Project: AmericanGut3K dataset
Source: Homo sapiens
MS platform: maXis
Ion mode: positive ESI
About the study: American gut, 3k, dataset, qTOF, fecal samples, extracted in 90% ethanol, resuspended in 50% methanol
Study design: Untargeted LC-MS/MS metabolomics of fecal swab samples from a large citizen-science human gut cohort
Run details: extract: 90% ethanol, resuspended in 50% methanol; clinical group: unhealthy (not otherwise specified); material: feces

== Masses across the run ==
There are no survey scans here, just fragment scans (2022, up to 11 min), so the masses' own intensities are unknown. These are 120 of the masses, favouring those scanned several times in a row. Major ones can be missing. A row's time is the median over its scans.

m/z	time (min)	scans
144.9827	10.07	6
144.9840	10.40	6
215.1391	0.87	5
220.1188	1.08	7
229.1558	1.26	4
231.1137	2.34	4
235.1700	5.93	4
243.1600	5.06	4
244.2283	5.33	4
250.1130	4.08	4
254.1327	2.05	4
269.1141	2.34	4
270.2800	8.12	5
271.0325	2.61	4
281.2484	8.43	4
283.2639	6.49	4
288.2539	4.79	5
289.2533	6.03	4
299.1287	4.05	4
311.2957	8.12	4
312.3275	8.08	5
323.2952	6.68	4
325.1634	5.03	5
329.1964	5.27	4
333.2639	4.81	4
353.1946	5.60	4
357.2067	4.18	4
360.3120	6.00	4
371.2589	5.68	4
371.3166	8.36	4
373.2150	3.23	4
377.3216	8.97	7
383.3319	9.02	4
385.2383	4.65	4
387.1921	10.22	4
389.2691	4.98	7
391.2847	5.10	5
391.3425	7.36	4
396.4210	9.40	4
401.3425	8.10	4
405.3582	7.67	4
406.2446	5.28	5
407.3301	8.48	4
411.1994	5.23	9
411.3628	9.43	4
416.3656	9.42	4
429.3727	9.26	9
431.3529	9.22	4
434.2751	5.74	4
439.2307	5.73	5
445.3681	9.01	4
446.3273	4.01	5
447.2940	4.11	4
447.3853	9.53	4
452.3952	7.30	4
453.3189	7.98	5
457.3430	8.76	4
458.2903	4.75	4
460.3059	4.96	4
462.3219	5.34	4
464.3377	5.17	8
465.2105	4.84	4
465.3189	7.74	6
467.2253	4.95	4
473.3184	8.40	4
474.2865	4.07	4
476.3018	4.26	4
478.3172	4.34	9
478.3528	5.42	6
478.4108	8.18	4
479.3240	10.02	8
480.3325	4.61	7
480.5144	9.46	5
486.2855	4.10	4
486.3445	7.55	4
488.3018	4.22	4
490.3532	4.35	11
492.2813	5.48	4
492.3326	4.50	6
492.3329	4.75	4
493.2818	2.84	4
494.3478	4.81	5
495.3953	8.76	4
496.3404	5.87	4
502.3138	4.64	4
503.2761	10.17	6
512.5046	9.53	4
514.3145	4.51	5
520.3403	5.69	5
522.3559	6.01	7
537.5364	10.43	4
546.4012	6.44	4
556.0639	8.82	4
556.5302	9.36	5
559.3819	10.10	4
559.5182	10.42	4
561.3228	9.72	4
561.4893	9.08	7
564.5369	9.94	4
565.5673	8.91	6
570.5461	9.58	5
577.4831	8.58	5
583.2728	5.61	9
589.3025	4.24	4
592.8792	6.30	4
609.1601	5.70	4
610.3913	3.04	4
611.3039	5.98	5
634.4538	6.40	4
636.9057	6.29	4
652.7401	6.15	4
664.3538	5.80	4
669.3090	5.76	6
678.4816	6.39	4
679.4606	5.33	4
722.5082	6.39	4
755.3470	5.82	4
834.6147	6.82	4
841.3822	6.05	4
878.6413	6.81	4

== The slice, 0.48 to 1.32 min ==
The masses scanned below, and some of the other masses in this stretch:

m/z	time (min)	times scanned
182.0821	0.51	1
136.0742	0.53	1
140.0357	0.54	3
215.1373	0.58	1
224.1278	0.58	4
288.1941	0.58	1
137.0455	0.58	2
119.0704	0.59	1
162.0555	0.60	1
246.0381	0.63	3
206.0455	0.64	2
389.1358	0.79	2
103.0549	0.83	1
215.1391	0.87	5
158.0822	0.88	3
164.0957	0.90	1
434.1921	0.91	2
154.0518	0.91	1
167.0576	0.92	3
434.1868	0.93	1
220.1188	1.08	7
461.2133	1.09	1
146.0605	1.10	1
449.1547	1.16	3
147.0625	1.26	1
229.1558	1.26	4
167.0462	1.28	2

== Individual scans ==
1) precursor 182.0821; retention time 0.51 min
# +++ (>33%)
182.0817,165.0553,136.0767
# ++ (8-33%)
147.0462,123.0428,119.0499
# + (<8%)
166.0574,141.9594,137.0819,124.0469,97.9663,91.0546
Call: [M+H]+ of Tyrosine (C9H11NO3); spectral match. NC(Cc1ccc(O)cc1)C(=O)O.
Assigned peaks: 182.0817 precursor | 165.0553 C9H9O3+ (NH3 lost) | 136.0767 C8H10NO+ (CH2O2 lost) | 119.0499 C8H7O+ (CH5NO2 lost)

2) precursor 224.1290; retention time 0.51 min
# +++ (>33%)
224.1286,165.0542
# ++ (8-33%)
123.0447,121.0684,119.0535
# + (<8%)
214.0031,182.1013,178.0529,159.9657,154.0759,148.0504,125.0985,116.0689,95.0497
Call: Tentative composition C12H18NO3+.

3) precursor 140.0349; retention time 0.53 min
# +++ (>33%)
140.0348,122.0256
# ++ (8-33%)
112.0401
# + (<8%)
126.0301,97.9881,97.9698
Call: Tentative composition C6H6NO3+. This scan alone may not settle the call.

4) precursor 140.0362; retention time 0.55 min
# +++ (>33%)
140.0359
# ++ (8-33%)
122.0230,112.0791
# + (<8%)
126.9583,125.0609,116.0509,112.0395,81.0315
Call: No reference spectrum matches. No confident formula. Low-mass fragments fit 112.0395 C5H6NO2+.

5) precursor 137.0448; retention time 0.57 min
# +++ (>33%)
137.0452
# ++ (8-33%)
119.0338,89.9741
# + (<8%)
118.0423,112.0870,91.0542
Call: Likely formula C4H8O5 ([M+H]+, ion C4H9O5+).

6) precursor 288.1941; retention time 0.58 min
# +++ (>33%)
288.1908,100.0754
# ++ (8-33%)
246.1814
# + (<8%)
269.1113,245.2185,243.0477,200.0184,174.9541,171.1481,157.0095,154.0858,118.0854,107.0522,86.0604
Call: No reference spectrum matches. No confident formula. Low-mass fragments fit 86.0604 C4H8NO+.

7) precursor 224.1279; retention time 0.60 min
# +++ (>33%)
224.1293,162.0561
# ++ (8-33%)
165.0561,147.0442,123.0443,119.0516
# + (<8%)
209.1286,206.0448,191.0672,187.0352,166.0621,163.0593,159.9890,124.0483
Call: Tentative composition C12H18NO3+. This scan alone may not settle the call.
Assigned peaks: 224.1293 precursor | 165.0561 C9H9O3+ (C3H9N lost) | 162.0561 C9H8NO2+ | 147.0442 C9H7O2+ | 123.0443 C7H7O2+ (C5H11NO lost)

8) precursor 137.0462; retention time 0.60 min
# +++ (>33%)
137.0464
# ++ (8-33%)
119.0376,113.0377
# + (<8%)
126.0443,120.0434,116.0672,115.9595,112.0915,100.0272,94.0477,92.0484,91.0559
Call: Tentative composition C5H5N4O+.

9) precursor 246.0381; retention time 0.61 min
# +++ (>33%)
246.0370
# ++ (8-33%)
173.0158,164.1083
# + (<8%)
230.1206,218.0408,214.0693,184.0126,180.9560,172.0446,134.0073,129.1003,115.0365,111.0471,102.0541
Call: Tentative composition C10H9NNaO5+. This ion alone may not settle the call.

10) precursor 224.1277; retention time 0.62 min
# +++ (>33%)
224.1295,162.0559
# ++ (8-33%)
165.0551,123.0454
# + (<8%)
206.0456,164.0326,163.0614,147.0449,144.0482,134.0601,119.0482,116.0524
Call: Tentative composition C12H18NO3+.
Assigned peaks: 224.1295 precursor | 165.0551 C9H9O3+ (C3H9N lost) | 162.0559 C9H8NO2+ | 147.0449 C9H7O2+ | 134.0601 C8H8NO+ (C4H10O2 lost) | 123.0454 C7H7O2+ (C5H11NO lost)

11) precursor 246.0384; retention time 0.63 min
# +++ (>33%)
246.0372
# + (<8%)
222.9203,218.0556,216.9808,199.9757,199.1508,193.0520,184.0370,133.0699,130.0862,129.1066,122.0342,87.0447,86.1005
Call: Tentative composition C10H9NNaO5+. This ion alone may not settle the call.

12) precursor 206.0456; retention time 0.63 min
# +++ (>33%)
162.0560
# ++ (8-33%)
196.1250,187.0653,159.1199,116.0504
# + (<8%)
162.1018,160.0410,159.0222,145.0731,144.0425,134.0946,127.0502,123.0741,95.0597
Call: Tentative composition C10H8NO4+.
Assigned peaks: 162.0560 C9H8NO2+ (CO2 lost) | 160.0410 C9H6NO2+ (CH2O2 lost) | 116.0504 C8H6N+ (C2H2O4 lost)

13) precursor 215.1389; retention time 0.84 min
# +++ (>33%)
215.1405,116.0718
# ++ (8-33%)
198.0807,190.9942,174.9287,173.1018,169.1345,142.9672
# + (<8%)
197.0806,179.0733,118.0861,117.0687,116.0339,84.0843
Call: Likely formula C10H18N2O3 ([M+H]+, ion C10H19N2O3+).
Assigned peaks: 215.1405 precursor | 169.1345 C9H17N2O+ (CH2O2 lost) | 118.0861 C5H12NO2+ (C5H7NO lost) | 116.0718 C5H10NO2+ (C5H9NO lost) | 116.0339 C4H6NO3+ (C6H13N lost)
Ranked candidates for C10H18N2O3 [M+H]+: Valylproline, CC(C)C(N)C(=O)N1CCCC1C(=O)O 0.26 | other 0.74

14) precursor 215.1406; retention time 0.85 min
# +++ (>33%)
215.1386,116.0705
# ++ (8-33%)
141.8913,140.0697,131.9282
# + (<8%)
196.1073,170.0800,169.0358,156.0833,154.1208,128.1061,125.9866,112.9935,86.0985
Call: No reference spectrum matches. No confident formula. Losses from the precursor: C5H7NO3 to 86.0985. Low-mass fragments fit 116.0705 C5H10NO2+.

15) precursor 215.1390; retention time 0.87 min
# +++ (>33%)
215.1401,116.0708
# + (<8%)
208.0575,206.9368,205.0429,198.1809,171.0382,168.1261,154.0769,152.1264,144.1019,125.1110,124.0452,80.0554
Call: Likely formula C10H18N2O3 ([M+H]+, ion C10H19N2O3+).
Assigned peaks: 215.1401 precursor | 144.1019 C7H14NO2+ (C3H5NO lost) | 116.0708 C5H10NO2+ (C5H9NO lost)

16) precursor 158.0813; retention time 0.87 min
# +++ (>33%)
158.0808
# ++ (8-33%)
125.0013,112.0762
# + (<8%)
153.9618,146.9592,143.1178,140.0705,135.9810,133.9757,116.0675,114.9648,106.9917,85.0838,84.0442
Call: Likely formula C7H11NO3 ([M+H]+, ion C7H12NO3+).

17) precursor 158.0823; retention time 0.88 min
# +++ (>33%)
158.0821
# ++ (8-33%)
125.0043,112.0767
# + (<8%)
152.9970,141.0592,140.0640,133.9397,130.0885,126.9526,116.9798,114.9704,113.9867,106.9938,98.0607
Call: Tentative composition C7H12NO3+. This scan alone may not settle the call.

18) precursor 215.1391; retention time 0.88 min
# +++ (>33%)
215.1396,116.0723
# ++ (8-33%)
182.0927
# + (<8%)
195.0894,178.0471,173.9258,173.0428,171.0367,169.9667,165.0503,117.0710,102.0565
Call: The ion is C10H19N2O3+. This scan alone may not settle the call. Some main peaks are unassigned, so the spectrum may be mixed.

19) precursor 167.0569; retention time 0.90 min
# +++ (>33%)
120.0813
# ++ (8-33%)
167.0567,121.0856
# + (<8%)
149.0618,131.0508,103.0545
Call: Tentative composition C6H7N4O2+. Some main peaks are unassigned, so the spectrum may be mixed.

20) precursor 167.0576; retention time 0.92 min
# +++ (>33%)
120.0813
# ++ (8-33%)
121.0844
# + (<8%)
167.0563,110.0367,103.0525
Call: Tentative composition C6H7N4O2+. Some main peaks are unassigned, so the spectrum may be mixed.

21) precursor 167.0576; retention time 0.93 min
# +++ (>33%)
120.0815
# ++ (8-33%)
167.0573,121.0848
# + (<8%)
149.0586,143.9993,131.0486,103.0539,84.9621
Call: Tentative composition C6H7N4O2+. Some main peaks are unassigned, so the spectrum may be mixed.

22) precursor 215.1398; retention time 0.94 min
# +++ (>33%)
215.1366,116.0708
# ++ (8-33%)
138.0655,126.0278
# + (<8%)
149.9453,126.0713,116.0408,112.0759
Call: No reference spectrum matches. Formula candidates: C10H19N2O3+, score 0.18. Low-mass fragments fit 116.0708 C5H10NO2+.

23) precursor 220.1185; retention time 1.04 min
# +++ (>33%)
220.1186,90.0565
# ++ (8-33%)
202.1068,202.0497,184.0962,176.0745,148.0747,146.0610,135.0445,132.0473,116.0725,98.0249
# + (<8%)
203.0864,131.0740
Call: [M+H]+ of C9H17NO5; best candidate, uncertain: pantothenic acid, CC(C)(CO)C(O)C(=O)NCCC(=O)O.

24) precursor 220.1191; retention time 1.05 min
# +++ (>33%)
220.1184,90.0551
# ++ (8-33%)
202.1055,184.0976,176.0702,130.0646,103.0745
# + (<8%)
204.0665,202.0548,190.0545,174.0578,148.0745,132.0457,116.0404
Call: The ion is C9H18NO5+. This scan alone may not settle the call.

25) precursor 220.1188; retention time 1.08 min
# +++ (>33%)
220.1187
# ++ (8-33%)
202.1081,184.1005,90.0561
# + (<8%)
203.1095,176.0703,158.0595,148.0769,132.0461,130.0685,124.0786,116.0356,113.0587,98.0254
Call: [M+H]+ of C9H17NO5; best candidate, uncertain: pantothenic acid, CC(C)(CO)C(O)C(=O)NCCC(=O)O. This scan alone may not settle the call.
Assigned peaks: 220.1187 precursor | 202.1081 C9H16NO4+ (H2O lost) | 148.0769 C9H10NO+ | 132.0461 C8H6NO+ | 116.0356 C4H6NO3+ (C5H12O2 lost) | 90.0561 C3H8NO2+ (C6H10O3 lost)
Ranked candidates for C9H17NO5 [M+H]+: pantothenic acid, CC(C)(CO)C(O)C(=O)NCCC(=O)O 0.54 | 2-[(2,4-dihydroxy-3,3-dimethylbutanoyl)amino]propanoic acid, CC(NC(=O)C(O)C(C)(C)CO)C(=O)O 0.03 | other 0.43

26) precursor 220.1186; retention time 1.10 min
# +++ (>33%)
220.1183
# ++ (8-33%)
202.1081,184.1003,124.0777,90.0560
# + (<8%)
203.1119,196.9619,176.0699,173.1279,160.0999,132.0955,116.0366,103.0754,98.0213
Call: [M+H]+ of C9H17NO5; best candidate, uncertain: pantothenic acid, CC(C)(CO)C(O)C(=O)NCCC(=O)O. This scan alone may not settle the call.
Assigned peaks: 220.1183 precursor | 202.1081 C9H16NO4+ (H2O lost) | 103.0754 C5H11O2+ (C4H7NO3 lost) | 90.0560 C3H8NO2+ (C6H10O3 lost)
Ranked candidates for C9H17NO5 [M+H]+: pantothenic acid, CC(C)(CO)C(O)C(=O)NCCC(=O)O 0.54 | 2-[(2,4-dihydroxy-3,3-dimethylbutanoyl)amino]propanoic acid, CC(NC(=O)C(O)C(C)(C)CO)C(=O)O 0.03 | other 0.43

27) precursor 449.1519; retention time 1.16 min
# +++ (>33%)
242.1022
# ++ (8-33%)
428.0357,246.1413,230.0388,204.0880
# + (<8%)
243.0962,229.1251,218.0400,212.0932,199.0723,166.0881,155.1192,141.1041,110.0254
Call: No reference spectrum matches. No confident formula. Low-mass fragments fit 166.0881 C9H12NO2+, 155.1192 C8H15N2O+.

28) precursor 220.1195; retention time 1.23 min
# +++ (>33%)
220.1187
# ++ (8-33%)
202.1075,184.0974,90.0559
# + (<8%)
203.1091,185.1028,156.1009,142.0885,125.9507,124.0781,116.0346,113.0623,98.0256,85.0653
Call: Likely pantothenic acid, CC(C)(CO)C(O)C(=O)NCCC(=O)O (C9H17NO5, [M+H]+). This scan alone may not settle the call.
Assigned peaks: 220.1187 precursor | 202.1075 C9H16NO4+ (H2O lost) | 184.0974 C9H14NO3+ (2 H2O lost) | 116.0346 C4H6NO3+ from *C(=O)NCCC(=O)O | 90.0559 C3H8NO2+ (C6H10O3 lost) | 85.0653 C5H9O+ (C4H9NO4 lost)
Ranked candidates for C9H17NO5 [M+H]+: pantothenic acid, CC(C)(CO)C(O)C(=O)NCCC(=O)O 0.82 | other 0.18

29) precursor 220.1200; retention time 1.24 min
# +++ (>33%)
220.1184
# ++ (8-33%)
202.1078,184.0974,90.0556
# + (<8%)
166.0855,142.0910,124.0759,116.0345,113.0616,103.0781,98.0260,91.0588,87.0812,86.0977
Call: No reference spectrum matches. No confident formula. Low-mass fragments fit 116.0345 C4H6NO3+, 90.0556 C3H8NO2+, 87.0812 C5H11O+, 86.0977 C5H12N+.

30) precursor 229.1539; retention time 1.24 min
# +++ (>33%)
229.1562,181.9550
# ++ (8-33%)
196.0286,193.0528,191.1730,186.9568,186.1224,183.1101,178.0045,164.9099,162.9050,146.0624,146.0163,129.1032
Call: Tentative composition C11H21N2O3+. This scan alone may not settle the call. Some main peaks are unassigned, so the spectrum may be mixed.

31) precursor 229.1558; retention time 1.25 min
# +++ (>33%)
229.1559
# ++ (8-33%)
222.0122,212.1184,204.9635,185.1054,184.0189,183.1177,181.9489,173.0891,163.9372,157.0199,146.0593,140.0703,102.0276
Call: Tentative composition C11H21N2O3+. This scan alone may not settle the call. Some main peaks are unassigned, so the spectrum may be mixed.

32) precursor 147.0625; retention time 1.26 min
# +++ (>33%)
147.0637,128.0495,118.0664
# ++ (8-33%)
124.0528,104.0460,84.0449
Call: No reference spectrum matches. No confident formula.

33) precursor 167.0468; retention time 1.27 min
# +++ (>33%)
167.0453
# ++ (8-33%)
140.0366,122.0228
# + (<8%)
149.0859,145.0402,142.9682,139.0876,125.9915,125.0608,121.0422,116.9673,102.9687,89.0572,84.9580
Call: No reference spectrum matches. No confident formula. Losses from the precursor: HCN to 140.0366, CH2O2 to 121.0422.

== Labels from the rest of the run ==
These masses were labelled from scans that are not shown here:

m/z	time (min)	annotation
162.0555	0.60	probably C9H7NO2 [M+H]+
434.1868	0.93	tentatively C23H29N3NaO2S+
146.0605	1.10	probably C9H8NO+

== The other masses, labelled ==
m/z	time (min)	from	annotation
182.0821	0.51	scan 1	putatively Tyrosine, C9H11NO3 [M+H]+
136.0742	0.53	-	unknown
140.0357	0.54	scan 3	tentatively C6H6NO3+
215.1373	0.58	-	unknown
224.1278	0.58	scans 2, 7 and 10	tentatively C12H18NO3+
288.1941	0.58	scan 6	unknown
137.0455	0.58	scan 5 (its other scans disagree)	probably C4H8O5 [M+H]+
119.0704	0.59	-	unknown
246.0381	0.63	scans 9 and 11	tentatively C10H9NNaO5+
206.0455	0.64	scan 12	tentatively C10H8NO4+
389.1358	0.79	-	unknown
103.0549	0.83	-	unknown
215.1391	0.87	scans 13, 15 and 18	probably C10H18N2O3 [M+H]+
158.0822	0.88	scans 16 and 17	probably C7H11NO3 [M+H]+
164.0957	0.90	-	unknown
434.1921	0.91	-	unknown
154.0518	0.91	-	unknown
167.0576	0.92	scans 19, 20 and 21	tentatively C6H7N4O2+ (the spectrum may be mixed)
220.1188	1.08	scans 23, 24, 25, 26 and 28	likely pantothenic acid, C9H17NO5 [M+H]+
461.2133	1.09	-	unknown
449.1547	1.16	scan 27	unknown
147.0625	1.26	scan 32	unknown
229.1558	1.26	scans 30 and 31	tentatively C11H21N2O3+ (the spectrum may be mixed)
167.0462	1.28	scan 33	unknown